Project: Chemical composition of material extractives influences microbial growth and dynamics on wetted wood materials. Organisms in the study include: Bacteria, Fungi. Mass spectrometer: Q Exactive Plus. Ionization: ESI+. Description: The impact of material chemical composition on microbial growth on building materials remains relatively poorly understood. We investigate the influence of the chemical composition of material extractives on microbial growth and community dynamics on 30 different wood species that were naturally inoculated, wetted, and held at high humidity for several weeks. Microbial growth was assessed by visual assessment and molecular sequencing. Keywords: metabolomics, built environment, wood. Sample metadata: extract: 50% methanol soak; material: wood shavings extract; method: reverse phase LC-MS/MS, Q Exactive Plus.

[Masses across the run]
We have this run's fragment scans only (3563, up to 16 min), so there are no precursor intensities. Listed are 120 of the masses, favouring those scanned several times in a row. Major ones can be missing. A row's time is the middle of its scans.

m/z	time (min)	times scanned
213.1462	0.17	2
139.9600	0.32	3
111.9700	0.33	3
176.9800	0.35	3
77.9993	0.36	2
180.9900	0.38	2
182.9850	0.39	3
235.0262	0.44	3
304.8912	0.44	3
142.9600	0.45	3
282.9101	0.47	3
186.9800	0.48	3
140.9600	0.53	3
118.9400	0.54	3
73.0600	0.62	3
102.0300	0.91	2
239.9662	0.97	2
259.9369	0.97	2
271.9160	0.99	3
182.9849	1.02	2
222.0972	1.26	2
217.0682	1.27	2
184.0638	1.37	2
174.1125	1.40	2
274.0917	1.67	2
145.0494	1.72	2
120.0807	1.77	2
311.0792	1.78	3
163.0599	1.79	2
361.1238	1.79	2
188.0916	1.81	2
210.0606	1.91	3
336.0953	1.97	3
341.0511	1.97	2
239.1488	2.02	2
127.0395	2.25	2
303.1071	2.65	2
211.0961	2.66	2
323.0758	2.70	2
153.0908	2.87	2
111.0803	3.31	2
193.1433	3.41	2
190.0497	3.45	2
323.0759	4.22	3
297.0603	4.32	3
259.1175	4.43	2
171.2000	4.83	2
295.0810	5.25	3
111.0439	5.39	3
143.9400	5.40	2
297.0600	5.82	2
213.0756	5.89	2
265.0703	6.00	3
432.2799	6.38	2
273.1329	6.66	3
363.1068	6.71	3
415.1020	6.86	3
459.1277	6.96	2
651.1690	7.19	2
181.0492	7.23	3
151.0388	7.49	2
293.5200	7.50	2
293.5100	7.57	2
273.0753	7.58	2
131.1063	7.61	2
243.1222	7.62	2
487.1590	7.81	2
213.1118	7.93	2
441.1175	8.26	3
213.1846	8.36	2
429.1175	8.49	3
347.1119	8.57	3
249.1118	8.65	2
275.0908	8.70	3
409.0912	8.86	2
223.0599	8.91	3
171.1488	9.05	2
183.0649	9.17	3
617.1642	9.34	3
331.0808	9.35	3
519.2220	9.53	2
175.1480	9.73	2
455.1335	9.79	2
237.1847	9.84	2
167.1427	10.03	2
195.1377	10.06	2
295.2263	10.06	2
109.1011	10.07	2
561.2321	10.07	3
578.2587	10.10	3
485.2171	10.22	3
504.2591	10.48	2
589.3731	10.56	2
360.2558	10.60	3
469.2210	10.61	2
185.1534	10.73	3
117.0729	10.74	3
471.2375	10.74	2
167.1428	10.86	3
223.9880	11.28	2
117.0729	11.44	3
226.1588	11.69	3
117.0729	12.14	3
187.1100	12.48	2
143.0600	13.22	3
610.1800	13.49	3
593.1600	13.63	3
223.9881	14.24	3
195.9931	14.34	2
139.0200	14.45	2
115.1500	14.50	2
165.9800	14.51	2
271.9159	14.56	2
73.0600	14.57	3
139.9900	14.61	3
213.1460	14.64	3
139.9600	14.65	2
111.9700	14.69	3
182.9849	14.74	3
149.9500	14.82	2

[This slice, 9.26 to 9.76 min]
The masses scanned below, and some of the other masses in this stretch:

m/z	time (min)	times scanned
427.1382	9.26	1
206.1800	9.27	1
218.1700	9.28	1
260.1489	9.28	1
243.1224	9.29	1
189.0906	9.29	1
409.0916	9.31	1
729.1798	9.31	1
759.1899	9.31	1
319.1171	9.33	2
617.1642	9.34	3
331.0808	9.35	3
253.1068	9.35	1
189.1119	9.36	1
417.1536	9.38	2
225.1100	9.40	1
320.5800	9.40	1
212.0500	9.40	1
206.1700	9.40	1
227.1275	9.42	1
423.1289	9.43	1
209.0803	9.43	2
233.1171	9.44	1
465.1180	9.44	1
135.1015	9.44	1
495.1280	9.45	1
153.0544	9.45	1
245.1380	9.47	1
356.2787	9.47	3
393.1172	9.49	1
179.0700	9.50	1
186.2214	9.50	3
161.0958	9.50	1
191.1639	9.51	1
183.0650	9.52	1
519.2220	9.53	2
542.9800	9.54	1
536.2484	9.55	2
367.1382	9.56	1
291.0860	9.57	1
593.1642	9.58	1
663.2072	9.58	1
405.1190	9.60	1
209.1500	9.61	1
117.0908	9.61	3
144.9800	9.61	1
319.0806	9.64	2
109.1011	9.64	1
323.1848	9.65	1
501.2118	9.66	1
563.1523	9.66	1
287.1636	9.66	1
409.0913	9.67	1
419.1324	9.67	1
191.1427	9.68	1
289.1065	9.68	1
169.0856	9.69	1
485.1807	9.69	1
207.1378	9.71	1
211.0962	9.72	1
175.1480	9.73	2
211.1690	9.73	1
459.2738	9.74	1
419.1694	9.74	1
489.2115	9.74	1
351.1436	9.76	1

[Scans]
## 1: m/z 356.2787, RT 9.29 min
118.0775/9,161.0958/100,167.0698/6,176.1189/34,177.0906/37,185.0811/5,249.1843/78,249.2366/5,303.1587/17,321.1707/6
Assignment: Tentatively 1,4-bis(2-tert-butylperoxypropan-2-yl)benzene, CC(C)(C)OOC(C)(C)c1ccc(C(C)(C)OOC(C)(C)C)cc1 (C20H34O4, [M+NH4]+).
Peaks:
- 161.0958: C11H13O+
- 167.0698: C9H11O3+
- 176.1189: C12H16O+•
- 177.0906: C11H13O2+
- 185.0811: C9H13O4+
Candidates for C20H34O4 [M+NH4]+, with the chance of each:
- 1,4-bis(2-tert-butylperoxypropan-2-yl)benzene, CC(C)(C)OOC(C)(C)c1ccc(C(C)(C)OOC(C)(C)C)cc1: 55%
- other: 45%

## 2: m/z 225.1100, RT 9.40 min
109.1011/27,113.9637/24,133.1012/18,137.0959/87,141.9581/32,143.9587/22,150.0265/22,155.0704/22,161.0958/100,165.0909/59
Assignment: Ion formula probably C10H18NaO4+. The call may need more than this one scan.
Peaks:
- 109.1011: C8H13+
- 133.1012: C10H13+
- 137.0959: C9H13O+
- 155.0704: C8H11O3+
- 165.0909: C10H13O2+

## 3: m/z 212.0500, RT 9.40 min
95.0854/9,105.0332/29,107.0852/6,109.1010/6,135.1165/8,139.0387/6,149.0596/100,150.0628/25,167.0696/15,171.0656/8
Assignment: Not annotated.

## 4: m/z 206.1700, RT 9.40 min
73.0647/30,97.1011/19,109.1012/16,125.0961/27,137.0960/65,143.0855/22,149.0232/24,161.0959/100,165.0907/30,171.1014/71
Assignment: Unknown.

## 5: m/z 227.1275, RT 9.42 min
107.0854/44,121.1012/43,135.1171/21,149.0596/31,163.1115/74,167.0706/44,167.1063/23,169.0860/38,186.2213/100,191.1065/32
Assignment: C12H19O4+; most likely C12H18O4 as [M+H]+. No structure assigned.
Peaks:
- 107.0854: C8H11+
- 121.1012: C9H13+
- 135.1171: C10H15+
- 149.0596: C9H9O2+
- 163.1115: C11H15O+
- 167.0706: C9H11O3+
- 167.1063: C10H15O2+
- 169.0860: C9H13O3+
- 191.1065: C12H15O2+

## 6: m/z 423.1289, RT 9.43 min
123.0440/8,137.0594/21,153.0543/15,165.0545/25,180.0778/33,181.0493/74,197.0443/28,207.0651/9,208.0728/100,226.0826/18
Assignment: C20H23O10+; most likely C20H22O10 as [M+H]+. No structure assigned.
Peaks:
- 123.0440: C7H7O2+
- 137.0594: C8H9O2+
- 153.0543: C8H9O3+
- 165.0545: C9H9O3+
- 180.0778: C10H12O3+•
- 181.0493: C9H9O4+
- 197.0443: C9H9O5+
- 207.0651: C11H11O4+
- 208.0728: C11H12O4+•
- 226.0826: C11H14O5+•
Candidates for C20H22O10 [M+H]+, with the chance of each:
- COc1cc(C(=O)C(CO)Oc2c(OC)cc(C(=O)O)cc2OC)cc(OC)c1O: 47%
- other: 53%

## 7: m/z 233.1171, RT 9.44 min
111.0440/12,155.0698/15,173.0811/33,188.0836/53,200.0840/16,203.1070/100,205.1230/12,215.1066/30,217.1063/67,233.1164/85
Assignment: Ion formula C14H17O3+; adduct and structure open.
Peaks:
- 111.0440: C6H7O2+
- 155.0698: C8H11O3+
- 188.0836: C12H12O2+•
- 200.0840: C13H12O2+•
- 203.1070: C13H15O2+
- 205.1230: C13H17O2+
- 215.1066: C14H15O2+
- 233.1164: precursor

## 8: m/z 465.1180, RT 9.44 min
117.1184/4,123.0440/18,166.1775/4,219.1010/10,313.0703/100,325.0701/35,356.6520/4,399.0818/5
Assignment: C25H21O9+; most likely C25H20O9 as [M+H]+. No structure assigned.
Peaks:
- 123.0440: C7H7O2+
- 219.1010: C13H15O3+
- 313.0703: C17H13O6+
- 325.0701: C18H13O6+

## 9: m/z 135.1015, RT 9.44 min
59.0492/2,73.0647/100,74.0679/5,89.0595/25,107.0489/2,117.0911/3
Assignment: Ion formula C6H15O3+; adduct and structure open. Likely class: Organooxygen compounds.
Peaks:
- 73.0647: C4H9O+
- 89.0595: C4H9O2+

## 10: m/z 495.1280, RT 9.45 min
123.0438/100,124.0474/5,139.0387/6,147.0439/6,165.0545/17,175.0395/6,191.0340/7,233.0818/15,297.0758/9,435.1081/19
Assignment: C26H23O10+; most likely C26H22O10 as [M+H]+. No structure assigned.
Peaks:
- 123.0438: C7H7O2+
- 139.0387: C7H7O3+
- 147.0439: C9H7O2+
- 165.0545: C9H9O3+
- 175.0395: C10H7O3+
- 191.0340: C10H7O4+
- 233.0818: C13H13O4+
- 297.0758: C17H13O5+
- 435.1081: C24H19O8+

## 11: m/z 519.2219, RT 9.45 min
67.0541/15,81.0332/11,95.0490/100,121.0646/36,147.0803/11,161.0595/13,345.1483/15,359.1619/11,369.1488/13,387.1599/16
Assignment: C27H35O10+; most likely C27H34O10 as [M+H]+. No structure assigned.
Peaks:
- 67.0541: C5H7+
- 81.0332: C5H5O+
- 95.0490: C6H7O+
- 121.0646: C8H9O+
- 147.0803: C10H11O+
- 161.0595: C10H9O2+
- 359.1619: C24H23O3+
- 369.1488: C25H21O3+
- 387.1599: C25H23O4+

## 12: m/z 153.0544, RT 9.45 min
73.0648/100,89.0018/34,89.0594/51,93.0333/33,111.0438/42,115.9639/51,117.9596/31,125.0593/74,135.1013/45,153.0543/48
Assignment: Ion formula C8H9O3+; adduct and structure open. May be an in-source fragment.

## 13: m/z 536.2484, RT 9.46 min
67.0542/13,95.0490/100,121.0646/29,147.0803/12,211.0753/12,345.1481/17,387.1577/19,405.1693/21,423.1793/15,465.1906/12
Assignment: Appears at about the same time as scan 11, and together they fit one molecule, C27H34O10, as [M+H]+ there and [M+NH4]+ here. That would make the ion C27H38NO10+.
Peaks:
- 67.0542: C5H7+
- 95.0490: C6H7O+
- 121.0646: C8H9O+
- 147.0803: C10H11O+
- 211.0753: C14H11O2+
- 387.1577: C25H23O4+
- 405.1693: C25H25O5+
- 423.1793: C25H27O6+
- 465.1906: C27H29O7+

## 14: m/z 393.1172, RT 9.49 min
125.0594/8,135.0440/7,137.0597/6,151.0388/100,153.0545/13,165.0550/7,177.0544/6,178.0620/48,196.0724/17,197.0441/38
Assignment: C19H21O9+; most likely C19H20O9 as [M+H]+. No structure assigned.
Peaks:
- 125.0594: C7H9O2+
- 135.0440: C8H7O2+
- 137.0597: C8H9O2+
- 151.0388: C8H7O3+
- 153.0545: C8H9O3+
- 165.0550: C9H9O3+
- 177.0544: C10H9O3+
- 178.0620: C10H10O3+•
- 196.0724: C10H12O4+•
- 197.0441: C9H9O5+
Candidates for C19H20O9 [M+H]+, with the chance of each:
- COc1cc(C(=O)C(CO)Oc2c(OC)cc(C(=O)O)cc2OC)ccc1O (in silico): 18%
- other: 82%

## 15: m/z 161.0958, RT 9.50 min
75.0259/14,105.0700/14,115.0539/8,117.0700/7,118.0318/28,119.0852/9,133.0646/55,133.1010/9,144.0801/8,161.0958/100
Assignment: Ion formula C11H13O+; adduct and structure open. May be an in-source fragment.
Peaks:
- 105.0700: C8H9+
- 115.0539: C9H7+
- 117.0700: C9H9+
- 119.0852: C9H11+
- 133.0646: C9H9O+
- 133.1010: C10H13+
- 161.0958: precursor

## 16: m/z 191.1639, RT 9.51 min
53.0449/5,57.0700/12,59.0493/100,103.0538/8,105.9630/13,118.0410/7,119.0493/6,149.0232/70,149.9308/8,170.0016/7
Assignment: C10H23O3+; most likely C10H22O3 as [M+H]+. No structure assigned. Likely class: Organooxygen compounds.
Peaks:
- 57.0700: C4H9+
- 59.0493: C3H7O+
Candidates for C10H22O3 [M+H]+, with the chance of each:
- 1-(1-butoxypropan-2-yloxy)propan-2-ol, CCCCOCC(C)OCC(C)O: 17%
- 3-(3-butoxypropoxy)propan-1-ol, CCCCOCCCOCCCO (in silico): 3%
- other: 80%

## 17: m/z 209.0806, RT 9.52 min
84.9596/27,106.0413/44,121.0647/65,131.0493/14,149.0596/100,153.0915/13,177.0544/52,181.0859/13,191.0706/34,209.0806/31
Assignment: Ion formula C11H13O4+; adduct and structure open.
Peaks:
- 106.0413: C7H6O+•
- 121.0647: C8H9O+
- 131.0493: C9H7O+
- 149.0596: C9H9O2+
- 153.0915: C9H13O2+
- 177.0544: C10H9O3+
- 181.0859: C10H13O3+
- 191.0706: C11H11O3+
- 209.0806: precursor

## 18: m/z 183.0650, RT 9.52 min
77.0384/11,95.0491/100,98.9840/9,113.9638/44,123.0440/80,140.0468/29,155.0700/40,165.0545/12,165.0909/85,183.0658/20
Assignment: C9H11O4+; most likely C9H10O4 as [M+H]+. No structure assigned.
Peaks:
- 77.0384: C6H5+
- 95.0491: C6H7O+
- 123.0440: C7H7O2+
- 140.0468: C7H8O3+•
- 155.0700: C8H11O3+
- 165.0545: C9H9O3+
- 183.0658: precursor
Candidates for C9H10O4 [M+H]+, with the chance of each:
- Syringaldehyde, COc1cc(C=O)cc(OC)c1O: 30%
- other: 70%

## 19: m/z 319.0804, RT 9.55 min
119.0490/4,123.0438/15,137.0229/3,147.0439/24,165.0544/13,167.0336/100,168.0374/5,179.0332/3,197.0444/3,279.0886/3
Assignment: Level 3: related to the [M+H]+ ion of 3`,4,4`,5,7-Pentahydroxyflavan, Oc1cc(O)c2c(c1)OC(c1ccc(O)c(O)c1)CC2O, with +CO (+27.9949 Da). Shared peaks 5, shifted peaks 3. That gives C16H14O7 ([M+H]+). Treat the relationship as a lead only.
Peaks:
- 119.0490: C8H7O+
- 123.0438: C7H7O2+
- 137.0229: C7H5O3+
- 147.0439: C9H7O2+
- 165.0544: C9H9O3+
- 167.0336: C8H7O4+
- 179.0332: C9H7O4+

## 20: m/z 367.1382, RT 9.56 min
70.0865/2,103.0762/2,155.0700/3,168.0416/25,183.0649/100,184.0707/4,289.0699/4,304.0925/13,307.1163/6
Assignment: C18H23O8+ fits the precursor's mass; [M+H]+ of C18H22O8. Structure not assigned.
Peaks:
- 168.0416: C8H8O4+•
- 183.0649: C9H11O4+
- 289.0699: C15H13O6+
- 304.0925: C16H16O6+•
- 307.1163: C16H19O6+

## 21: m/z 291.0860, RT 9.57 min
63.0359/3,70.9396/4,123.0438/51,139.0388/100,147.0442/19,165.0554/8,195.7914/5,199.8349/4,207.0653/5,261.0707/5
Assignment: Likely epicatechin, Oc1cc(O)c2c(c1)OC(c1ccc(O)c(O)c1)C(O)C2 (C15H14O6, [M+H]+). Likely class: Flavonoids.
Peaks:
- 123.0438: C7H7O2+
- 139.0388: C7H7O3+
- 147.0442: C9H7O2+
- 165.0554: C9H9O3+
- 207.0653: C11H11O4+
Candidates for C15H14O6 [M+H]+, with the chance of each:
- epicatechin, Oc1cc(O)c2c(c1)OC(c1ccc(O)c(O)c1)C(O)C2: 83%
- other: 17%

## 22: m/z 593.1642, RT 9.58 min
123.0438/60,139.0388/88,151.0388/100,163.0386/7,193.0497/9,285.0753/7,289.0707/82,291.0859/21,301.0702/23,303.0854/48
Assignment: C31H29O12+; most likely C31H28O12 as [M+H]+. No structure assigned.
Peaks:
- 123.0438: C7H7O2+
- 139.0388: C7H7O3+
- 151.0388: C8H7O3+
- 163.0386: C9H7O3+
- 193.0497: C10H9O4+
- 285.0753: C16H13O5+
- 289.0707: C15H13O6+
- 291.0859: C15H15O6+
- 301.0702: C16H13O6+
- 303.0854: C16H15O6+
Candidates for C31H28O12 [M+H]+, with the chance of each:
- 8,8'-Methylenebiscatechin, Oc1ccc(C2Oc3c(Cc4c(O)cc(O)c5c4OC(c4ccc(O)c(O)c4)C(O)C5)c(O)cc(O)c3CC2O)cc1O: 10%
- Oc1ccc(C2Oc3cc(O)c(Cc4c(O)cc(O)c5c4OC(c4ccc(O)c(O)c4)C(O)C5)c(O)c3CC2O)cc1O: 9%
- Oc1ccc(C2Oc3cc(O)c(Cc4c(O)cc5c(c4O)CC(O)C(c4ccc(O)c(O)c4)O5)c(O)c3CC2O)cc1O: 8%
- other: 73%

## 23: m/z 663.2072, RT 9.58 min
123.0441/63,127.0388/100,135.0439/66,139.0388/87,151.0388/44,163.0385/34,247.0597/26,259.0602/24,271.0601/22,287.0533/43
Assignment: Ranked ion formulas (unconfirmed): C35H35O13+ 0.67; C23H39N2O20+ 0.13. The first would be C35H34O13 as [M+H]+. Under C35H35O13+: peaks explained: 287.0533 C15H11O6+, 271.0601 C15H11O5+, 259.0602 C14H11O5+, 247.0597 C13H11O5+, 163.0385 C9H7O3+, 151.0388 C8H7O3+, 139.0388 C7H7O3+, 135.0439 C8H7O2+, 127.0388 C6H7O3+, 123.0441 C7H7O2+.

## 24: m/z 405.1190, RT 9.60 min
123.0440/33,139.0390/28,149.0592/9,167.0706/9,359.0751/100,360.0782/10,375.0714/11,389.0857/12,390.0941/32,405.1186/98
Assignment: Ion formula probably C20H21O9+. This scan alone may not settle the call.
Peaks:
- 123.0440: C7H7O2+
- 139.0390: C7H7O3+
- 149.0592: C9H9O2+
- 167.0706: C9H11O3+
- 359.0751: C18H15O8+
- 375.0714: C18H15O9+
- 389.0857: C19H17O9+
- 390.0941: C19H18O9+•
- 405.1186: precursor

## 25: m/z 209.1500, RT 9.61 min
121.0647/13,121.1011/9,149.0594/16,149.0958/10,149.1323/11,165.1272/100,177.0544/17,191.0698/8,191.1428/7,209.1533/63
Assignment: Unassigned.

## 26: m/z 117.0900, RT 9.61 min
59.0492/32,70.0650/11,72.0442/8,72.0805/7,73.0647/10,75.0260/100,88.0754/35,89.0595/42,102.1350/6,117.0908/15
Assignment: Neutral losses: C2H4 to 89.0595. Small ions: 89.0595 C4H9O2+, 88.0754 C4H10NO+, 73.0647 C4H9O+, 72.0805 C4H10N+, 72.0442 C3H6NO+, 70.0650 C4H8N+, 59.0492 C3H7O+. Often a marker: 89.0595 (polyethylene glycol unit); isomers are possible.

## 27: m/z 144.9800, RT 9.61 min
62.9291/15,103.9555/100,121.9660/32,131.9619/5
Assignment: Likely inorganic or metal-containing ion.

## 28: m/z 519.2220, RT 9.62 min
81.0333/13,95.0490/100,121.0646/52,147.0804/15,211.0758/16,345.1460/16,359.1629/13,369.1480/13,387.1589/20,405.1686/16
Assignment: C27H35O10+; most likely C27H34O10 as [M+H]+. No structure assigned.
Peaks:
- 81.0333: C5H5O+
- 95.0490: C6H7O+
- 121.0646: C8H9O+
- 147.0804: C10H11O+
- 211.0758: C14H11O2+
- 359.1629: C24H23O3+
- 369.1480: C25H21O3+
- 387.1589: C25H23O4+
- 405.1686: C25H25O5+

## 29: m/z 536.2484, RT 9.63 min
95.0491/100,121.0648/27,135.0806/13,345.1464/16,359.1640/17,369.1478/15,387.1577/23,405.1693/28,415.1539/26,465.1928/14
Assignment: Appears at about the same time as scan 11, and the two masses fit one molecule, C27H34O10, as [M+H]+ there and [M+NH4]+ here. That would make the ion C27H38NO10+.
Peaks:
- 95.0491: C6H7O+
- 121.0648: C8H9O+
- 135.0806: C9H11O+
- 359.1640: C24H23O3+
- 387.1577: C25H23O4+
- 405.1693: C25H25O5+

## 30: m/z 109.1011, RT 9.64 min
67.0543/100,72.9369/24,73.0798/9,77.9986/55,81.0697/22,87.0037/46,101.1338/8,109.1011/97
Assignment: Ion formula probably C8H13+. This scan alone may not settle the call.

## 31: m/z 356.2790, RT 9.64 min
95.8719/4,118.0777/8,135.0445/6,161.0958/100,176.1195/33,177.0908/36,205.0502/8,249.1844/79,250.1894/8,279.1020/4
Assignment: Tentatively 1,4-bis(2-tert-butylperoxypropan-2-yl)benzene, CC(C)(C)OOC(C)(C)c1ccc(C(C)(C)OOC(C)(C)C)cc1 (C20H34O4, [M+NH4]+).
Peaks:
- 135.0445: C8H7O2+
- 161.0958: C11H13O+
- 176.1195: C12H16O+•
- 177.0908: C11H13O2+
Candidates for C20H34O4 [M+NH4]+, with the chance of each:
- 1,4-bis(2-tert-butylperoxypropan-2-yl)benzene, CC(C)(C)OOC(C)(C)c1ccc(C(C)(C)OOC(C)(C)C)cc1: 56%
- other: 44%

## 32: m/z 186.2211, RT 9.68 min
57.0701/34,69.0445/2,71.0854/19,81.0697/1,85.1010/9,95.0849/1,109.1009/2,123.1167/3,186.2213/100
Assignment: Ion formula C12H28N+; adduct and structure open. Likely class: Organonitrogen compounds.
Peaks:
- 57.0701: C4H9+
- 71.0854: C5H11+
- 85.1010: C6H13+
- 186.2213: precursor

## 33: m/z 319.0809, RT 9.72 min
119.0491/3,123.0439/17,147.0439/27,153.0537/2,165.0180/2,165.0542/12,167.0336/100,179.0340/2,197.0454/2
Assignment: Level 3: related to the [M+H]+ ion of 3`,4,4`,5,7-Pentahydroxyflavan, Oc1cc(O)c2c(c1)OC(c1ccc(O)c(O)c1)CC2O, with +CO (+27.9949 Da). (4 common, 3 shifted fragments) Ion C16H15O7+, neutral C16H14O7. The link is tentative.
Peaks:
- 119.0491: C8H7O+
- 123.0439: C7H7O2+
- 147.0439: C9H7O2+
- 153.0537: C8H9O3+
- 165.0180: C8H5O4+
- 165.0542: C9H9O3+
- 167.0336: C8H7O4+
- 179.0340: C9H7O4+

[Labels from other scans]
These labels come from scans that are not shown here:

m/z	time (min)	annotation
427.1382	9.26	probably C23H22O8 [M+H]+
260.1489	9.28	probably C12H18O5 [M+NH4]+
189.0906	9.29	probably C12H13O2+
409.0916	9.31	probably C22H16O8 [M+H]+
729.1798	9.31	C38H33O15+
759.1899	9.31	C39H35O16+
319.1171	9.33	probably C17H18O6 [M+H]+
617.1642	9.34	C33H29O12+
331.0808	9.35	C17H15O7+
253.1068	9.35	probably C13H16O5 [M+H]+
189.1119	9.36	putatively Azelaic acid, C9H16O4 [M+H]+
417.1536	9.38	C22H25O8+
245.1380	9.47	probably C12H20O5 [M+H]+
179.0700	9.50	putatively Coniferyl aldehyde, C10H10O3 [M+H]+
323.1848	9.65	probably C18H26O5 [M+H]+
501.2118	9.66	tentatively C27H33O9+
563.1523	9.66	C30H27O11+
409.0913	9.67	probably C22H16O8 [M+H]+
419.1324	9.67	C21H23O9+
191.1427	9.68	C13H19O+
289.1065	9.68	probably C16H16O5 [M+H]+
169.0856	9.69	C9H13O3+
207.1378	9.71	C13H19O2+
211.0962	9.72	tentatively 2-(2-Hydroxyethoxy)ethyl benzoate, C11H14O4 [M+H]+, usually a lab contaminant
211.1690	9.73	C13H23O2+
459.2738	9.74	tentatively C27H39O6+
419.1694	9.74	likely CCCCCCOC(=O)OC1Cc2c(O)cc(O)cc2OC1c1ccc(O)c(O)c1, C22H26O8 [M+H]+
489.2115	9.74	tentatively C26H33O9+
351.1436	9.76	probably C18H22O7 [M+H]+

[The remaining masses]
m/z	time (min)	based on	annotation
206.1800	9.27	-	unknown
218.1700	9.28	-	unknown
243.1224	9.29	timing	probably [M+H]+ of the molecule that gives 260.1489 (C12H18O5)
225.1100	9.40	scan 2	tentatively C10H18NaO4+
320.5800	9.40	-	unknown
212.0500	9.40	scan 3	unknown
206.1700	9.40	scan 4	unknown
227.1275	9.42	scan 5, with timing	probably [M+H-H2O]+ of the molecule that gives 245.1380 (C12H20O5)
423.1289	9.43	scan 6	probably C20H22O10 [M+H]+
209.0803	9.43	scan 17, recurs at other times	C11H13O4+ (perhaps background, or a peak's tail)
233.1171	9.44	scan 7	C14H17O3+
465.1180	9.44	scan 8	probably C25H20O9 [M+H]+
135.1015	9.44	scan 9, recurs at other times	C6H15O3+ (perhaps background, or a peak's tail)
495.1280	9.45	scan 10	probably C26H22O10 [M+H]+
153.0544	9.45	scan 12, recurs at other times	probably C8H9O3+ (perhaps background, or a peak's tail)
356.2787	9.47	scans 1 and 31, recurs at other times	tentatively 1,4-bis(2-tert-butylperoxypropan-2-yl)benzene, C20H34O4 [M+NH4]+, usually a lab contaminant (perhaps background, or a peak's tail)
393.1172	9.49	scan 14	probably C19H20O9 [M+H]+
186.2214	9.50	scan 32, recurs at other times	C12H28N+ (perhaps background, or a peak's tail)
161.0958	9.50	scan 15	C11H13O+
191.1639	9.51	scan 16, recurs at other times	probably C10H22O3 [M+H]+ (perhaps background, or a peak's tail)
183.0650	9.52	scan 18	probably C9H10O4 [M+H]+
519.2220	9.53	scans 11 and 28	probably C27H34O10 [M+H]+
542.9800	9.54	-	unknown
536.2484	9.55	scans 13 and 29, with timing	probably [M+NH4]+ of the molecule that gives 519.2220 (C27H34O10)
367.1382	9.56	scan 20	probably C18H22O8 [M+H]+
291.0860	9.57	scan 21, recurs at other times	likely epicatechin, C15H14O6 [M+H]+ (perhaps background, or a peak's tail)
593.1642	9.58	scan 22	probably C31H28O12 [M+H]+
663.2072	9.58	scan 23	unknown
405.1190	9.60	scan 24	tentatively C20H21O9+
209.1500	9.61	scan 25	unknown
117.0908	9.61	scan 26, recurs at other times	unknown (perhaps background, or a peak's tail)
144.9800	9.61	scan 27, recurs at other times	probably an inorganic or metal-containing ion (perhaps background, or a peak's tail)
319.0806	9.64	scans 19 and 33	probably C16H14O7 [M+H]+
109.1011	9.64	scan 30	tentatively C8H13+
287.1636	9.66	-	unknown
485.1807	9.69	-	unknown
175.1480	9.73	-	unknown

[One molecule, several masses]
- At 9.28 min, 2 masses probably come from one molecule, C12H18O5: 260.1489 [M+NH4]+ and 243.1224 [M+H]+.
- At 9.47 min, 2 masses probably come from one molecule, C12H20O5: 245.1380 [M+H]+ and 227.1275 [M+H-H2O]+.
- At 9.53 min, 2 masses probably come from one molecule, C27H34O10: 519.2220 [M+H]+ and 536.2484 [M+NH4]+.